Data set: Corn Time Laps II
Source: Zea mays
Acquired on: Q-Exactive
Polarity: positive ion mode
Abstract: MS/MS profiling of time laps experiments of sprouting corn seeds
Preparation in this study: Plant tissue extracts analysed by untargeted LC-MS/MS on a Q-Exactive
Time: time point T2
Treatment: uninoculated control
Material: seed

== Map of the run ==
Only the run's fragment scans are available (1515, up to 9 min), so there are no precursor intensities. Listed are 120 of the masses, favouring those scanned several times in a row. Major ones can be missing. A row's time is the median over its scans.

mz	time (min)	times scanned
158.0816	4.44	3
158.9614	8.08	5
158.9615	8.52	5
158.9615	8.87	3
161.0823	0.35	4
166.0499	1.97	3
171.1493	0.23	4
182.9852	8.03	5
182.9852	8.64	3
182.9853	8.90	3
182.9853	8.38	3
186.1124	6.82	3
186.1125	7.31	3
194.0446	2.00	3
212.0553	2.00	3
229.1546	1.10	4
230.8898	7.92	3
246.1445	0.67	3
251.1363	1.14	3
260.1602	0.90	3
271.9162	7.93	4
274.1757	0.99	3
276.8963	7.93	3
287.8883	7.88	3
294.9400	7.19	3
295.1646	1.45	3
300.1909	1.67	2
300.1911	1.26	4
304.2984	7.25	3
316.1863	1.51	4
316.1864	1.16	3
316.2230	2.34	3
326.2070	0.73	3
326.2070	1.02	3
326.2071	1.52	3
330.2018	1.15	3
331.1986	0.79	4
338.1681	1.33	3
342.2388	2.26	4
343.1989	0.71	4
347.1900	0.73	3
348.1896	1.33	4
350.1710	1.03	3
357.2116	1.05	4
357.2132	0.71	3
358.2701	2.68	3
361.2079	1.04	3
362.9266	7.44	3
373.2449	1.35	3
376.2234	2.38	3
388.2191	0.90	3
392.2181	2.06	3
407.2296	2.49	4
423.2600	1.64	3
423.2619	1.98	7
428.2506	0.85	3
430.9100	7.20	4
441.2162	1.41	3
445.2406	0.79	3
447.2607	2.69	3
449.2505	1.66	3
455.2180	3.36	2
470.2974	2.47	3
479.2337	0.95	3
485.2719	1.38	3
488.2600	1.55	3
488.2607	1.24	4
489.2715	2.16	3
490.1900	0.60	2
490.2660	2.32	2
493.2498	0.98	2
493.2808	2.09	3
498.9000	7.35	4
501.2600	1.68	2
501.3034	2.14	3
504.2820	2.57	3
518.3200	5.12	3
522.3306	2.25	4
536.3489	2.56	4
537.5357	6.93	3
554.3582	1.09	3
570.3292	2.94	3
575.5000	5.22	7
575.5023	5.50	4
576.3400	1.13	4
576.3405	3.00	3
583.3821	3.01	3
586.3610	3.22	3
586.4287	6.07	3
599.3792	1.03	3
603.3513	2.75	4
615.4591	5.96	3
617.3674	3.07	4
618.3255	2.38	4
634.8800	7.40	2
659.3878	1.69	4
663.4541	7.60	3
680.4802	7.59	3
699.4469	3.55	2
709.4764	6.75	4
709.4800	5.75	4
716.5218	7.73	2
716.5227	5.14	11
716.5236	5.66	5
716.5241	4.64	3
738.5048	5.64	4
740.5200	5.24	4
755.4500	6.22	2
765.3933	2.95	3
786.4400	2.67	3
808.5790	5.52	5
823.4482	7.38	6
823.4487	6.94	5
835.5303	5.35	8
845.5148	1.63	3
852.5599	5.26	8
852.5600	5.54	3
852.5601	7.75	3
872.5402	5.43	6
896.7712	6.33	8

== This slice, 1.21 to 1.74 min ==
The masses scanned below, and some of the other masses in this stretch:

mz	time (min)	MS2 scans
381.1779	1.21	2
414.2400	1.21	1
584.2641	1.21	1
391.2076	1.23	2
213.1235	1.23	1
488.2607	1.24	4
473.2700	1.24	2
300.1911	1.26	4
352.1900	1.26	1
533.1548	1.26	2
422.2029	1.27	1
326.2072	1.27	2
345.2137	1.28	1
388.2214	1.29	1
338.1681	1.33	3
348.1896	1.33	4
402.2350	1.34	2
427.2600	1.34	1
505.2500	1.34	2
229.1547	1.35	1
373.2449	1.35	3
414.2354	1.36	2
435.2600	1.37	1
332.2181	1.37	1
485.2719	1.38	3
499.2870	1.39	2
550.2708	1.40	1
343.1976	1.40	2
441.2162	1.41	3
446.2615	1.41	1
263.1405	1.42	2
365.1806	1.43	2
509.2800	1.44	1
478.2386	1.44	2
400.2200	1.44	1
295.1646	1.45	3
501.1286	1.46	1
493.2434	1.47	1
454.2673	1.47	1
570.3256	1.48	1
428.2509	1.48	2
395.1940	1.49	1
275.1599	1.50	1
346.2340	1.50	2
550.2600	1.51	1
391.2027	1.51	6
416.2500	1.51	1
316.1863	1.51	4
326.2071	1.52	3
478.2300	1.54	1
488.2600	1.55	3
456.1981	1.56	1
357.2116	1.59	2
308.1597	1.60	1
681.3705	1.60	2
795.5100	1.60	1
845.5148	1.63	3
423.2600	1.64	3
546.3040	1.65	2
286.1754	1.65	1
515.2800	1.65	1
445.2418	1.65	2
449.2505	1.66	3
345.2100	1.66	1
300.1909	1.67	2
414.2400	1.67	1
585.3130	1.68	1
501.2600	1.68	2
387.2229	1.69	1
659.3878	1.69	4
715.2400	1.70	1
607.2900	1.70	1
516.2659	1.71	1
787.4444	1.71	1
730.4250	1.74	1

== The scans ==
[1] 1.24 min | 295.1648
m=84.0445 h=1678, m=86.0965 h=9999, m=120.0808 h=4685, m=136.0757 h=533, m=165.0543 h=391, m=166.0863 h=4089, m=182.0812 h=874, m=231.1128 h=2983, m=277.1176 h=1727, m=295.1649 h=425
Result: Assigned ions: 231.1128 C13H15N2O2+, 166.0863 C9H12NO2+, 120.0808 C8H10N+, 86.0965 C5H12N+. [M+H]+ of C15H22N2O4; a weak lead is H-Leu-Tyr-OH, CC(C)CC(N)C(=O)NC(Cc1ccc(O)cc1)C(=O)O or something close to it. (p = 0.55)

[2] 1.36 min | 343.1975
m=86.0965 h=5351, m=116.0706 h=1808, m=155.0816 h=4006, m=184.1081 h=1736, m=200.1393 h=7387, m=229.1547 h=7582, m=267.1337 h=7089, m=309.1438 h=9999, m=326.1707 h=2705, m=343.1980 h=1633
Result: Mass differences fit NH3 to 326.1707. Assigned ions: 267.1337 C13H19N2O4+, 229.1547 C11H21N2O3+, 200.1393 C9H18N3O2+. Ion formula C15H27N4O5+; adduct and structure open. (p = 1.00) Likely class: Carboxylic acids and derivatives.

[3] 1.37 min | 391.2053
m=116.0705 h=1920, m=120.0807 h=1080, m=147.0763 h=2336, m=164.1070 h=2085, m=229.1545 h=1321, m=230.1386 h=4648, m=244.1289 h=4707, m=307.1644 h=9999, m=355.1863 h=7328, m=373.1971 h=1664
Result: C17H31N2O8+; most likely C17H30N2O8 as [M+H]+. No structure assigned. This scan alone may not settle the call. (p = 0.78).
Possible structures for C17H30N2O8 [M+H]+ (probability):
  CC(C)CC(NCC(=O)C(O)C(O)C(O)CO)C(=O)N1CCCC1C(=O)O (in silico), p=0.11
  something else, p=0.89

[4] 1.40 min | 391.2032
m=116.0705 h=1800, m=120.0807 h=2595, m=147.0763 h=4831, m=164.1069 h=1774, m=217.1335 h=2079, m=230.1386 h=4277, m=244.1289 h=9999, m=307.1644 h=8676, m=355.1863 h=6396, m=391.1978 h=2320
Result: Small ions: 164.1069 C10H14NO+, 147.0763 C5H11N2O3+, 120.0807 C8H10N+, 116.0705 C5H10NO2+. No formula scored well. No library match.

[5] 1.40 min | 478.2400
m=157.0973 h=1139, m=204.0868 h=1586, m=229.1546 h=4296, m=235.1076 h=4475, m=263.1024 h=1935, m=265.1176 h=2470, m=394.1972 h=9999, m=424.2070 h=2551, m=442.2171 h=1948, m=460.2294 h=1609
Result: Mass differences fit H2O to 460.2294. Assigned product ions: 424.2070 C20H30N3O7+, 394.1972 C19H28N3O6+, 235.1076 C12H15N2O3+, 229.1546 C11H21N2O3+. Tentative composition C20H36N3O10+. (p = 0.64).
Possible structures for C20H35N3O10 [M+H]+ (probability):
  CC(C)CC(NC(=O)C1CCCN1C(=O)C(CO)NCC(=O)C(O)C(O)C(O)CO)C(=O)O (in silico), p=0.06
  CCC(C)C(NC(=O)C1CCCN1C(=O)C(CO)NCC(=O)C(O)C(O)C(O)CO)C(=O)O (in silico), p=0.04
  something else, p=0.90

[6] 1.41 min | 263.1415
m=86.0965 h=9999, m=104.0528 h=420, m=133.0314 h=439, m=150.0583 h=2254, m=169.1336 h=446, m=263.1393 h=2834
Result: Peaks explained: 169.1336 C9H17N2O+, 150.0583 C5H12NO2S+, 133.0314 C5H9O2S+, 104.0528 C4H10NS+, 86.0965 C5H12N+. C11H23N2O3S+; most likely C11H22N2O3S as [M+H]+. No structure assigned. (p = 0.92).
Possible structures for C11H22N2O3S [M+H]+ (probability):
  Leu-met, CSCCC(NC(=O)C(N)CC(C)C)C(=O)O, p=0.17
  H-Ile-Met-OH, CCC(C)C(N)C(=O)NC(CCSC)C(=O)O, p=0.07
  something else, p=0.76

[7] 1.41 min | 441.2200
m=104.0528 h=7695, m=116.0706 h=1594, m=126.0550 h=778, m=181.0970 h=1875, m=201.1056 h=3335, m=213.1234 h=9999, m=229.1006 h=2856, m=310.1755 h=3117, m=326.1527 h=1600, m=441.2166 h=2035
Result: Candidate ion formulas, none certain: C25H33N2O3S+ 0.79. Top candidate: [M+H]+ of C25H32N2O3S. Under C25H33N2O3S+: peaks explained: 326.1527 C23H20NO+, 213.1234 C10H17N2O3+, 201.1056 C9H17N2OS+, 181.0970 C9H13N2O2+, 116.0706 C5H10NO2+, 104.0528 C4H10NS+. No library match.

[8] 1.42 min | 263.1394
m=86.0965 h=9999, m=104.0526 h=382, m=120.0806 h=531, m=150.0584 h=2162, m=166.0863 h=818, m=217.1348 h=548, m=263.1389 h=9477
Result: Tentative composition C14H19N2O3+. Possibly formed in the source. (p = 0.76)

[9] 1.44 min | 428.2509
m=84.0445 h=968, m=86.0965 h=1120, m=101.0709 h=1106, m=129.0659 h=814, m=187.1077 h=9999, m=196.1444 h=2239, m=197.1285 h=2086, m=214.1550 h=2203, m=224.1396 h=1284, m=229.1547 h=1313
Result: Assigned product ions: 196.1444 C10H18N3O+, 187.1077 C8H15N2O3+. C19H34N5O6+; most likely C19H33N5O6 as [M+H]+. No structure assigned. (p = 0.71)

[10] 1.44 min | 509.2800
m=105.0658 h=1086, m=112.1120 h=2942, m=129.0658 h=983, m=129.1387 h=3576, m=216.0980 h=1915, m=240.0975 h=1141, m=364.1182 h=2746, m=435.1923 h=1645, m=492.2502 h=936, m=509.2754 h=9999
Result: Small ions: 129.1387 C7H17N2+, 129.0658 C5H9N2O2+, 112.1120 C7H14N+, 105.0658 C3H9N2O2+. Candidate ion formulas, none certain: C25H41N4O5S+ 0.38. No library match.

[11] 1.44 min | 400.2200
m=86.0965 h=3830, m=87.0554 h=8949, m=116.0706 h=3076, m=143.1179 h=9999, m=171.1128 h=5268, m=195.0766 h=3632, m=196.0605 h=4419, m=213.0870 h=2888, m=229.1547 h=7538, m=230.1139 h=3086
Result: Assigned product ions: 229.1547 C11H21N2O3+, 196.0605 C9H10NO4+, 171.1128 C8H15N2O2+, 143.1179 C7H15N2O+, 87.0554 C3H7N2O+, 86.0965 C5H12N+. C17H30N5O6+; most likely C17H29N5O6 as [M+H]+. No structure assigned. (p = 0.97).
Possible structures for C17H29N5O6 [M+H]+ (probability):
  CC(C)CC(NC(=O)CN)C(=O)NC(CC(N)=O)C(=O)N1CCCC1C(=O)O (in silico), p=0.13
  CCC(C)C(NC(=O)CN)C(=O)NC(CC(N)=O)C(=O)N1CCCC1C(=O)O (in silico), p=0.03
  something else, p=0.84

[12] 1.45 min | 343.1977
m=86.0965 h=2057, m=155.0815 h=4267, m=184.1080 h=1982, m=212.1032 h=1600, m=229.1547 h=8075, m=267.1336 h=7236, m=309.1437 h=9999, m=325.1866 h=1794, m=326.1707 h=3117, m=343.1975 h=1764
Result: Mass differences fit NH3 to 326.1707, H2O to 325.1866. Assigned product ions: 267.1336 C13H19N2O4+, 229.1547 C11H21N2O3+, 155.0815 C7H11N2O2+. Tentative composition C15H27N4O5+. (p = 0.77)

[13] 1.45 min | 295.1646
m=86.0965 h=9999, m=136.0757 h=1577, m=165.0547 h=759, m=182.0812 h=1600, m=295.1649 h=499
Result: Fragment formulas: 182.0812 C9H12NO3+, 165.0547 C9H9O3+, 136.0757 C8H10NO+, 86.0965 C5H12N+. [M+H]+ of C15H22N2O4; a weak lead is H-Leu-Tyr-OH, CC(C)CC(N)C(=O)NC(Cc1ccc(O)cc1)C(=O)O or something close to it. (p = 0.65)

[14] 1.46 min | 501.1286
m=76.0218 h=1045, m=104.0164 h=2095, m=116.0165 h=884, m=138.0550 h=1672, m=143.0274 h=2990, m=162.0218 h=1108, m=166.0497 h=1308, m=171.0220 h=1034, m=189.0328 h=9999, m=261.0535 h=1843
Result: Assigned ions: 143.0274 C5H7N2OS+, 138.0550 C7H8NO2+, 104.0164 C3H6NOS+. Tentative composition C19H25N4O10S+. (p = 0.64)

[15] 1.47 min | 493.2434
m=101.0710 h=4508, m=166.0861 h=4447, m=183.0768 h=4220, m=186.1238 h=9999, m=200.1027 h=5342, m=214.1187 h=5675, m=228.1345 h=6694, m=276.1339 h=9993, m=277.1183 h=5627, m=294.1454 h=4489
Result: Small ions: 101.0710 C4H9N2O+. No formula scored well. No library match.

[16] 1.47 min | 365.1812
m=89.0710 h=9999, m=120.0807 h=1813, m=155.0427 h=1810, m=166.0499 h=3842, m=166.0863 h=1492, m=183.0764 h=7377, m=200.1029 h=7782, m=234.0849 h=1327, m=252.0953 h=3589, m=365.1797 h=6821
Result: Fragments: 200.1029 C8H14N3O3+, 183.0764 C8H11N2O3+, 166.0863 C9H12NO2+, 166.0499 C8H8NO3+, 120.0807 C8H10N+, 89.0710 C3H9N2O+. C17H25N4O5+; most likely C17H24N4O5 as [M+H]+. No structure assigned. (p = 0.83).
Possible structures for C17H24N4O5 [M+H]+ (probability):
  Ala-Gln-Phe, CC(N)C(=O)NC(CCC(N)=O)C(=O)NC(Cc1ccccc1)C(=O)O, p=0.49
  something else, p=0.51

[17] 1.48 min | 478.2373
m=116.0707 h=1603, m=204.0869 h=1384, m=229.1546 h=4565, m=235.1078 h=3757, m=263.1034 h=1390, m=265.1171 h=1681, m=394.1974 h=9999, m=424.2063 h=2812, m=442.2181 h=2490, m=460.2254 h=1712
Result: Mass differences fit H2O to 460.2254, 2 H2O to 442.2181, 3 H2O to 424.2063. Assigned ions: 424.2063 C20H30N3O7+, 394.1974 C19H28N3O6+, 235.1078 C12H15N2O3+, 229.1546 C11H21N2O3+. Tentative composition C20H36N3O10+. (p = 0.64).
Possible structures for C20H35N3O10 [M+H]+ (probability):
  CC(C)CC(NC(=O)C1CCCN1C(=O)C(CO)NCC(=O)C(O)C(O)C(O)CO)C(=O)O (in silico), p=0.06
  CCC(C)C(NC(=O)C1CCCN1C(=O)C(CO)NCC(=O)C(O)C(O)C(O)CO)C(=O)O (in silico), p=0.04
  something else, p=0.90

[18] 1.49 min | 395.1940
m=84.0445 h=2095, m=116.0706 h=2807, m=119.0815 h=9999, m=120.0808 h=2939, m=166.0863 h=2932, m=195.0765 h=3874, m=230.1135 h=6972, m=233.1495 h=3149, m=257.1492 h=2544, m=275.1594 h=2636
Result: Assigned ions: 233.1495 C10H21N2O4+, 230.1135 C9H16N3O4+, 195.0765 C9H11N2O3+, 119.0815 C4H11N2O2+. Likely Thr-Gln-Phe, CC(O)C(N)C(=O)NC(CCC(N)=O)C(=O)NC(Cc1ccccc1)C(=O)O or a close isomer (C18H26N4O6, [M+H]+). (p = 0.72)

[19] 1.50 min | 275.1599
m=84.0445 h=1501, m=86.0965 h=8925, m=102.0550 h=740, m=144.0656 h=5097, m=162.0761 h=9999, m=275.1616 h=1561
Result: Fragment formulas: 162.0761 C6H12NO4+, 144.0656 C6H10NO3+, 86.0965 C5H12N+, 84.0445 C4H6NO+. Ion formula C12H23N2O5+; adduct and structure open. (p = 1.00)

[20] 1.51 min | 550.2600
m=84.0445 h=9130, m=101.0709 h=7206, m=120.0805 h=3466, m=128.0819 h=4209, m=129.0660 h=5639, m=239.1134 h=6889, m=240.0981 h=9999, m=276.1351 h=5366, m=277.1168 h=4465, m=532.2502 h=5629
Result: Fragments: 532.2502 C24H34N7O7+, 276.1351 C14H18N3O3+, 129.0660 C5H9N2O2+, 128.0819 C5H10N3O+, 101.0709 C4H9N2O+, 84.0445 C4H6NO+. C24H36N7O8+; most likely C24H35N7O8 as [M+H]+. No structure assigned. (p = 0.98).
Possible structures for C24H35N7O8 [M+H]+ (probability):
  NC(=O)CCC(N)C(=O)NC(CCC(N)=O)C(=O)NC(CCC(N)=O)C(=O)NC(Cc1ccccc1)C(=O)O (in silico), p=0.17
  CC(NC(=O)CN)C(=O)NC(CCC(N)=O)C(=O)NC(CCC(N)=O)C(=O)NC(Cc1ccccc1)C(=O)O (in silico), p=0.03
  something else, p=0.80

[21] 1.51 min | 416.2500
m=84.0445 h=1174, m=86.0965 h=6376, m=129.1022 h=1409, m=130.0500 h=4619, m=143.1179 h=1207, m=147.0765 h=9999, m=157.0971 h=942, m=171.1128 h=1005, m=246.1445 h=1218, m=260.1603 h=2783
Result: Fragments: 260.1603 C11H22N3O4+, 246.1445 C10H20N3O4+, 147.0765 C5H11N2O3+, 130.0500 C5H8NO3+, 129.1022 C6H13N2O+, 86.0965 C5H12N+. C18H34N5O6+; most likely C18H33N5O6 as [M+H]+. No structure assigned. (p = 0.99)

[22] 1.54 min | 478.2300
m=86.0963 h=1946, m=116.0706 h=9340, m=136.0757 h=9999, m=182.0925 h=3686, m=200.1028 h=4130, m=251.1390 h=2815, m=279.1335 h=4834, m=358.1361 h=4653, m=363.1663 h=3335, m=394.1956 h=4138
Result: Fragment formulas: 136.0757 C8H10NO+, 116.0706 C5H10NO2+. Tentative composition C22H32N5O7+. (p = 0.85).
Possible structures for C22H31N5O7 [M+H]+ (probability):
  CC(NC(=O)C(N)CCC(N)=O)C(=O)NC(Cc1ccc(O)cc1)C(=O)N1CCCC1C(=O)O (in silico), p=0.04
  CC(NC(=O)C(CCC(N)=O)NC(=O)C(N)Cc1ccc(O)cc1)C(=O)N1CCCC1C(=O)O (in silico), p=0.04
  CC(N)C(=O)NC(CCC(N)=O)C(=O)NC(Cc1ccc(O)cc1)C(=O)N1CCCC1C(=O)O (in silico), p=0.03
  something else, p=0.89

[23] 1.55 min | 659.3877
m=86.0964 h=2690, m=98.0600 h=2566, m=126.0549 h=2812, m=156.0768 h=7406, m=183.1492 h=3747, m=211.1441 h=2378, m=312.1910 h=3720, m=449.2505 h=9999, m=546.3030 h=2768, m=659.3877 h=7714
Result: C32H51N8O7+; most likely C32H50N8O7 as [M+H]+. No structure assigned. (p = 0.85).
Possible structures for C32H50N8O7 [M+H]+ (probability):
  CC(C)CC(N)C(=O)N1CCCC1C(=O)N1CCCC1C(=O)N1CCCC1C(=O)NC(C(=O)NC(Cc1cnc[nH]1)C(=O)O)C(C)C (in silico), p=0.08
  CCC(C)C(N)C(=O)N1CCCC1C(=O)N1CCCC1C(=O)N1CCCC1C(=O)NC(C(=O)NC(Cc1cnc[nH]1)C(=O)O)C(C)C (in silico), p=0.04
  something else, p=0.88

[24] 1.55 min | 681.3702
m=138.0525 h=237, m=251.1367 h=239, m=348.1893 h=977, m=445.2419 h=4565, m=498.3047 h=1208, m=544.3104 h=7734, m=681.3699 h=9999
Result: Tentative composition C32H50N8NaO7+. (p = 0.61).
Possible structures for C32H50N8O7 [M+Na]+ (probability):
  CCC(C)C(N)C(=O)N1CCCC1C(=O)N1CCCC1C(=O)N1CCCC1C(=O)NC(C(=O)NC(Cc1cnc[nH]1)C(=O)O)C(C)C (in silico), p=0.08
  CC(C)CC(N)C(=O)N1CCCC1C(=O)N1CCCC1C(=O)N1CCCC1C(=O)NC(C(=O)NC(Cc1cnc[nH]1)C(=O)O)C(C)C (in silico), p=0.06
  something else, p=0.86

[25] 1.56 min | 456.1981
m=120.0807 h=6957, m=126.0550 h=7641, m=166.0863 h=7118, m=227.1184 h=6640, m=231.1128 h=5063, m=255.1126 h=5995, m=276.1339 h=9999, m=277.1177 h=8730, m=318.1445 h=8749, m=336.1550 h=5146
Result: Mass differences fit C6H12O6 to 276.1339. Small ions: 126.0550 C6H8NO2+, 120.0807 C8H10N+. No formula scored well. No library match.

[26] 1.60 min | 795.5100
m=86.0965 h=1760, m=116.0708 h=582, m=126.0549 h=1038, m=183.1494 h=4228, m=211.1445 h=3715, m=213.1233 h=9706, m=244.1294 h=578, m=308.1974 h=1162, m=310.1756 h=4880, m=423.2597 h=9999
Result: Small ions: 126.0549 C6H8NO2+, 116.0708 C5H10NO2+, 86.0965 C5H12N+. No formula scored well. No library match.

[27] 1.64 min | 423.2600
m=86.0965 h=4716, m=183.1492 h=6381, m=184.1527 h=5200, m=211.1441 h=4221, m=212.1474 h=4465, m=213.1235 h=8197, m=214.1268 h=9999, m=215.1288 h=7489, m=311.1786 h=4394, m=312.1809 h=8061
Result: Tentative composition C21H35N4O5+. (p = 0.80)

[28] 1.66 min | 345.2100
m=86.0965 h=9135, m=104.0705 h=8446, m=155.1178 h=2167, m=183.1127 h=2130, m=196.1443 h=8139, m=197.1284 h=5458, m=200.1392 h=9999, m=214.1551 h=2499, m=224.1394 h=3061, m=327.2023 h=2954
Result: Small ions: 104.0705 C4H10NO2+, 86.0965 C5H12N+. No formula scored well. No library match.

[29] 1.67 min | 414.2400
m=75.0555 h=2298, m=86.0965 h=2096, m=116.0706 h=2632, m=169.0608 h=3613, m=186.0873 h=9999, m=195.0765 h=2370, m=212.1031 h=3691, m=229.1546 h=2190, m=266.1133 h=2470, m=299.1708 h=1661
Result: Small ions: 169.0608 C7H9N2O3+, 116.0706 C5H10NO2+, 86.0965 C5H12N+, 75.0555 C2H7N2O+. Candidate ion formulas, none certain: C20H36N3O4S+ 0.25; C23H32N3O4+ 0.19. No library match.

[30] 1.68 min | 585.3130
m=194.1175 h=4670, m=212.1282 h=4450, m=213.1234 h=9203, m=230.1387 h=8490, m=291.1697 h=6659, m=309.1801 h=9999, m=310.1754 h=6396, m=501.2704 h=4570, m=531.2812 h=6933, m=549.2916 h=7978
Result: Mass differences fit 2 H2O to 549.2916, 3 H2O to 531.2812. Fragments: 549.2916 C27H41N4O8+, 531.2812 C27H39N4O7+, 309.1801 C16H25N2O4+, 291.1697 C16H23N2O3+, 230.1387 C11H20NO4+, 213.1234 C10H17N2O3+. C27H45N4O10+; most likely C27H44N4O10 as [M+H]+. No structure assigned. (p = 0.88).
Possible structures for C27H44N4O10 [M+H]+ (probability):
  CC(C)CC(NCC(=O)C(O)C(O)C(O)CO)C(=O)N1CCCC1C(=O)N1CCCC1C(=O)N1CCCC1C(=O)O (in silico), p=0.11
  CCC(C)C(NCC(=O)C(O)C(O)C(O)CO)C(=O)N1CCCC1C(=O)N1CCCC1C(=O)N1CCCC1C(=O)O (in silico), p=0.03
  something else, p=0.86

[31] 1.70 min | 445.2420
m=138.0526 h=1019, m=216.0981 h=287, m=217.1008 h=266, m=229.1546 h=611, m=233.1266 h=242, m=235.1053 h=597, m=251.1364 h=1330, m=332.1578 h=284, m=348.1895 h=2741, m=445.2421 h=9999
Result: Fragments: 348.1895 C16H27N3NaO4+, 251.1364 C11H20N2NaO3+, 229.1546 C11H21N2O3+, 138.0526 C5H9NNaO2+. C21H34N4NaO5+; most likely C21H34N4O5 as [M+Na]+. No structure assigned. (p = 0.97).
Possible structures for C21H34N4O5 [M+Na]+ (probability):
  CC(C)CC(N)C(=O)N1CCCC1C(=O)N1CCCC1C(=O)N1CCCC1C(=O)O (in silico), p=0.09
  CCC(C)C(N)C(=O)N1CCCC1C(=O)N1CCCC1C(=O)N1CCCC1C(=O)O (in silico), p=0.06
  something else, p=0.85

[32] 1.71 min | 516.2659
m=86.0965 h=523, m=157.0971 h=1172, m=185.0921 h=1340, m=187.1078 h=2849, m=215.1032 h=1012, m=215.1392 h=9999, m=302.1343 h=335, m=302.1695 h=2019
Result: Peaks explained: 302.1695 C13H24N3O5+, 215.1392 C10H19N2O3+, 215.1032 C9H15N2O4+, 187.1078 C8H15N2O3+, 185.0921 C8H13N2O3+, 157.0971 C7H13N2O2+. C22H38N5O9+; most likely C22H37N5O9 as [M+H]+. No structure assigned. (p = 0.99).
Possible structures for C22H37N5O9 [M+H]+ (probability):
  CC(C)C(NC(=O)C1CCCN1C(=O)C(CO)NC(=O)C(NC(=O)C(N)CC(=O)O)C(C)C)C(=O)O (in silico), p=0.12
  something else, p=0.88

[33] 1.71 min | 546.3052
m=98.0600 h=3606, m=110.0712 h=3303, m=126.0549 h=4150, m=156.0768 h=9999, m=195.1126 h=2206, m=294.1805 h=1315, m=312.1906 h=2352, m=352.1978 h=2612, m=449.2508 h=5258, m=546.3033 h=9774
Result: C26H40N7O6+; most likely C26H39N7O6 as [M+H]+. No structure assigned. (p = 0.99).
Possible structures for C26H39N7O6 [M+H]+ (probability):
  CC(C)C(NC(=O)C1CCCN1C(=O)C1CCCN1C(=O)C1CCCN1)C(=O)NC(Cc1cnc[nH]1)C(=O)O (in silico), p=0.22
  something else, p=0.78

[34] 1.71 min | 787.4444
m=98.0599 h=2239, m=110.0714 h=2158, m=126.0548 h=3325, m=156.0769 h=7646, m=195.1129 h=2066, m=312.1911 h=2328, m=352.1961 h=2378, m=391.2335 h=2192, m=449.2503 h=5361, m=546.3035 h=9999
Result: Small ions: 156.0769 C6H10N3O2+, 98.0599 C5H8NO+. No formula scored well. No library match.

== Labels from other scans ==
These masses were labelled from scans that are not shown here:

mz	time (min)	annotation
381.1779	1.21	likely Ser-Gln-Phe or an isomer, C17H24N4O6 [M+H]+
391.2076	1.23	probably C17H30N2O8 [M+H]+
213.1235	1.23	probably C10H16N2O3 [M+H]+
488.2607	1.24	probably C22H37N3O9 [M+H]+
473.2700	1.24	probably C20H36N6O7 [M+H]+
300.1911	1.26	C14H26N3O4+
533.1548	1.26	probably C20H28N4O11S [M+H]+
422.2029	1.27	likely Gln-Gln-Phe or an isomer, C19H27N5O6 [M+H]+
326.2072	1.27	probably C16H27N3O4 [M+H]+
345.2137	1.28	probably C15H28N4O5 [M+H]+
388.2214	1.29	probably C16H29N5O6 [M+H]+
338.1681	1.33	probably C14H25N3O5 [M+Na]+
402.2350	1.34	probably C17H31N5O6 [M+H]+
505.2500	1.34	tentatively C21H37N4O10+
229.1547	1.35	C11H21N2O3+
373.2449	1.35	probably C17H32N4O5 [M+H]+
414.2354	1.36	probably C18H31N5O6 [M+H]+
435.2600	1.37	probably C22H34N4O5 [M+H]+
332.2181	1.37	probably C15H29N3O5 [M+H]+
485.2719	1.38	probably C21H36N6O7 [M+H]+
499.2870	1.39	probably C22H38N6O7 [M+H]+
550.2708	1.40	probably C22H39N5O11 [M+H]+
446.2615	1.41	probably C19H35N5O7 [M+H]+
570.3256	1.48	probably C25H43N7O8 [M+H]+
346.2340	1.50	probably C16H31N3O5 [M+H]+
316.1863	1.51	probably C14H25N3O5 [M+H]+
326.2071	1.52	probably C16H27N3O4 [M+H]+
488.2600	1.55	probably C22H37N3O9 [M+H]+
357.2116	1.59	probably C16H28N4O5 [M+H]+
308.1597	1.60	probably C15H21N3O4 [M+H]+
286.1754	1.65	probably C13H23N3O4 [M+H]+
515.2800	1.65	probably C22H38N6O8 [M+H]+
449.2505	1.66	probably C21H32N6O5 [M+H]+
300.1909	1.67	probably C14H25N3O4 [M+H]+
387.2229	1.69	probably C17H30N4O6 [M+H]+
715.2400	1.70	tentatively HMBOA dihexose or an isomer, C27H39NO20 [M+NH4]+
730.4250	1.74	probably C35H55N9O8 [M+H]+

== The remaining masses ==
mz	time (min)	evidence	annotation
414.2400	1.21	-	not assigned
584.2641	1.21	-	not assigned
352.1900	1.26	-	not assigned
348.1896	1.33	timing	probably [M+Na]+ of the molecule that gives 326.2072 (C16H27N3O4)
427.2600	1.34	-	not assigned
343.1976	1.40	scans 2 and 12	C15H27N4O5+
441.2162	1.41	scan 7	not assigned
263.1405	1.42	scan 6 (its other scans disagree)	probably C11H22N2O3S [M+H]+
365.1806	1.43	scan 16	probably C17H24N4O5 [M+H]+
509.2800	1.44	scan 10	not assigned
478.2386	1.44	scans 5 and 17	tentatively C20H36N3O10+
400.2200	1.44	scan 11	probably C17H29N5O6 [M+H]+
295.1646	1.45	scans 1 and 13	tentatively H-Leu-Tyr-OH or an isomer, C15H22N2O4 [M+H]+
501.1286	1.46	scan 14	tentatively C19H25N4O10S+
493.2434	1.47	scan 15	not assigned
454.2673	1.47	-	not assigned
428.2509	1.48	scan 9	probably C19H33N5O6 [M+H]+
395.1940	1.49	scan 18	likely Thr-Gln-Phe or an isomer, C18H26N4O6 [M+H]+
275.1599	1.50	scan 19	C12H23N2O5+
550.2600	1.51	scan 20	probably C24H35N7O8 [M+H]+
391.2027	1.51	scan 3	probably C17H30N2O8 [M+H]+
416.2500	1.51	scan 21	probably C18H33N5O6 [M+H]+
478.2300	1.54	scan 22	tentatively C22H32N5O7+
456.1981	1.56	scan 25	not assigned
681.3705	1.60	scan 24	tentatively C32H50N8NaO7+
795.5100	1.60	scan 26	not assigned
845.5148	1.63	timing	probably [2M+H]+ of the molecule that gives 445.2418 (C21H34N4O5)
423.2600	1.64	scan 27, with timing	probably [M+H]+ of the molecule that gives 445.2418 (C21H34N4O5)
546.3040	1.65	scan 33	probably C26H39N7O6 [M+H]+
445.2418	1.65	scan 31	probably C21H34N4O5 [M+Na]+
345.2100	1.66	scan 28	not assigned
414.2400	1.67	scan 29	not assigned
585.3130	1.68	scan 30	probably C27H44N4O10 [M+H]+
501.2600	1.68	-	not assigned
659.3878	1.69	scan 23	probably C32H50N8O7 [M+H]+
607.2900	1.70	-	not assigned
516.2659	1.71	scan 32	probably C22H37N5O9 [M+H]+
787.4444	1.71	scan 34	not assigned

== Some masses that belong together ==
- At 1.27 min, 2 masses probably come from one molecule, C16H27N3O4: 326.2072 [M+H]+ and 348.1896 [M+Na]+.
- At 1.65 min, 3 masses probably come from one molecule, C21H34N4O5: 445.2418 [M+Na]+, 423.2600 [M+H]+ and 845.5148 [2M+H]+.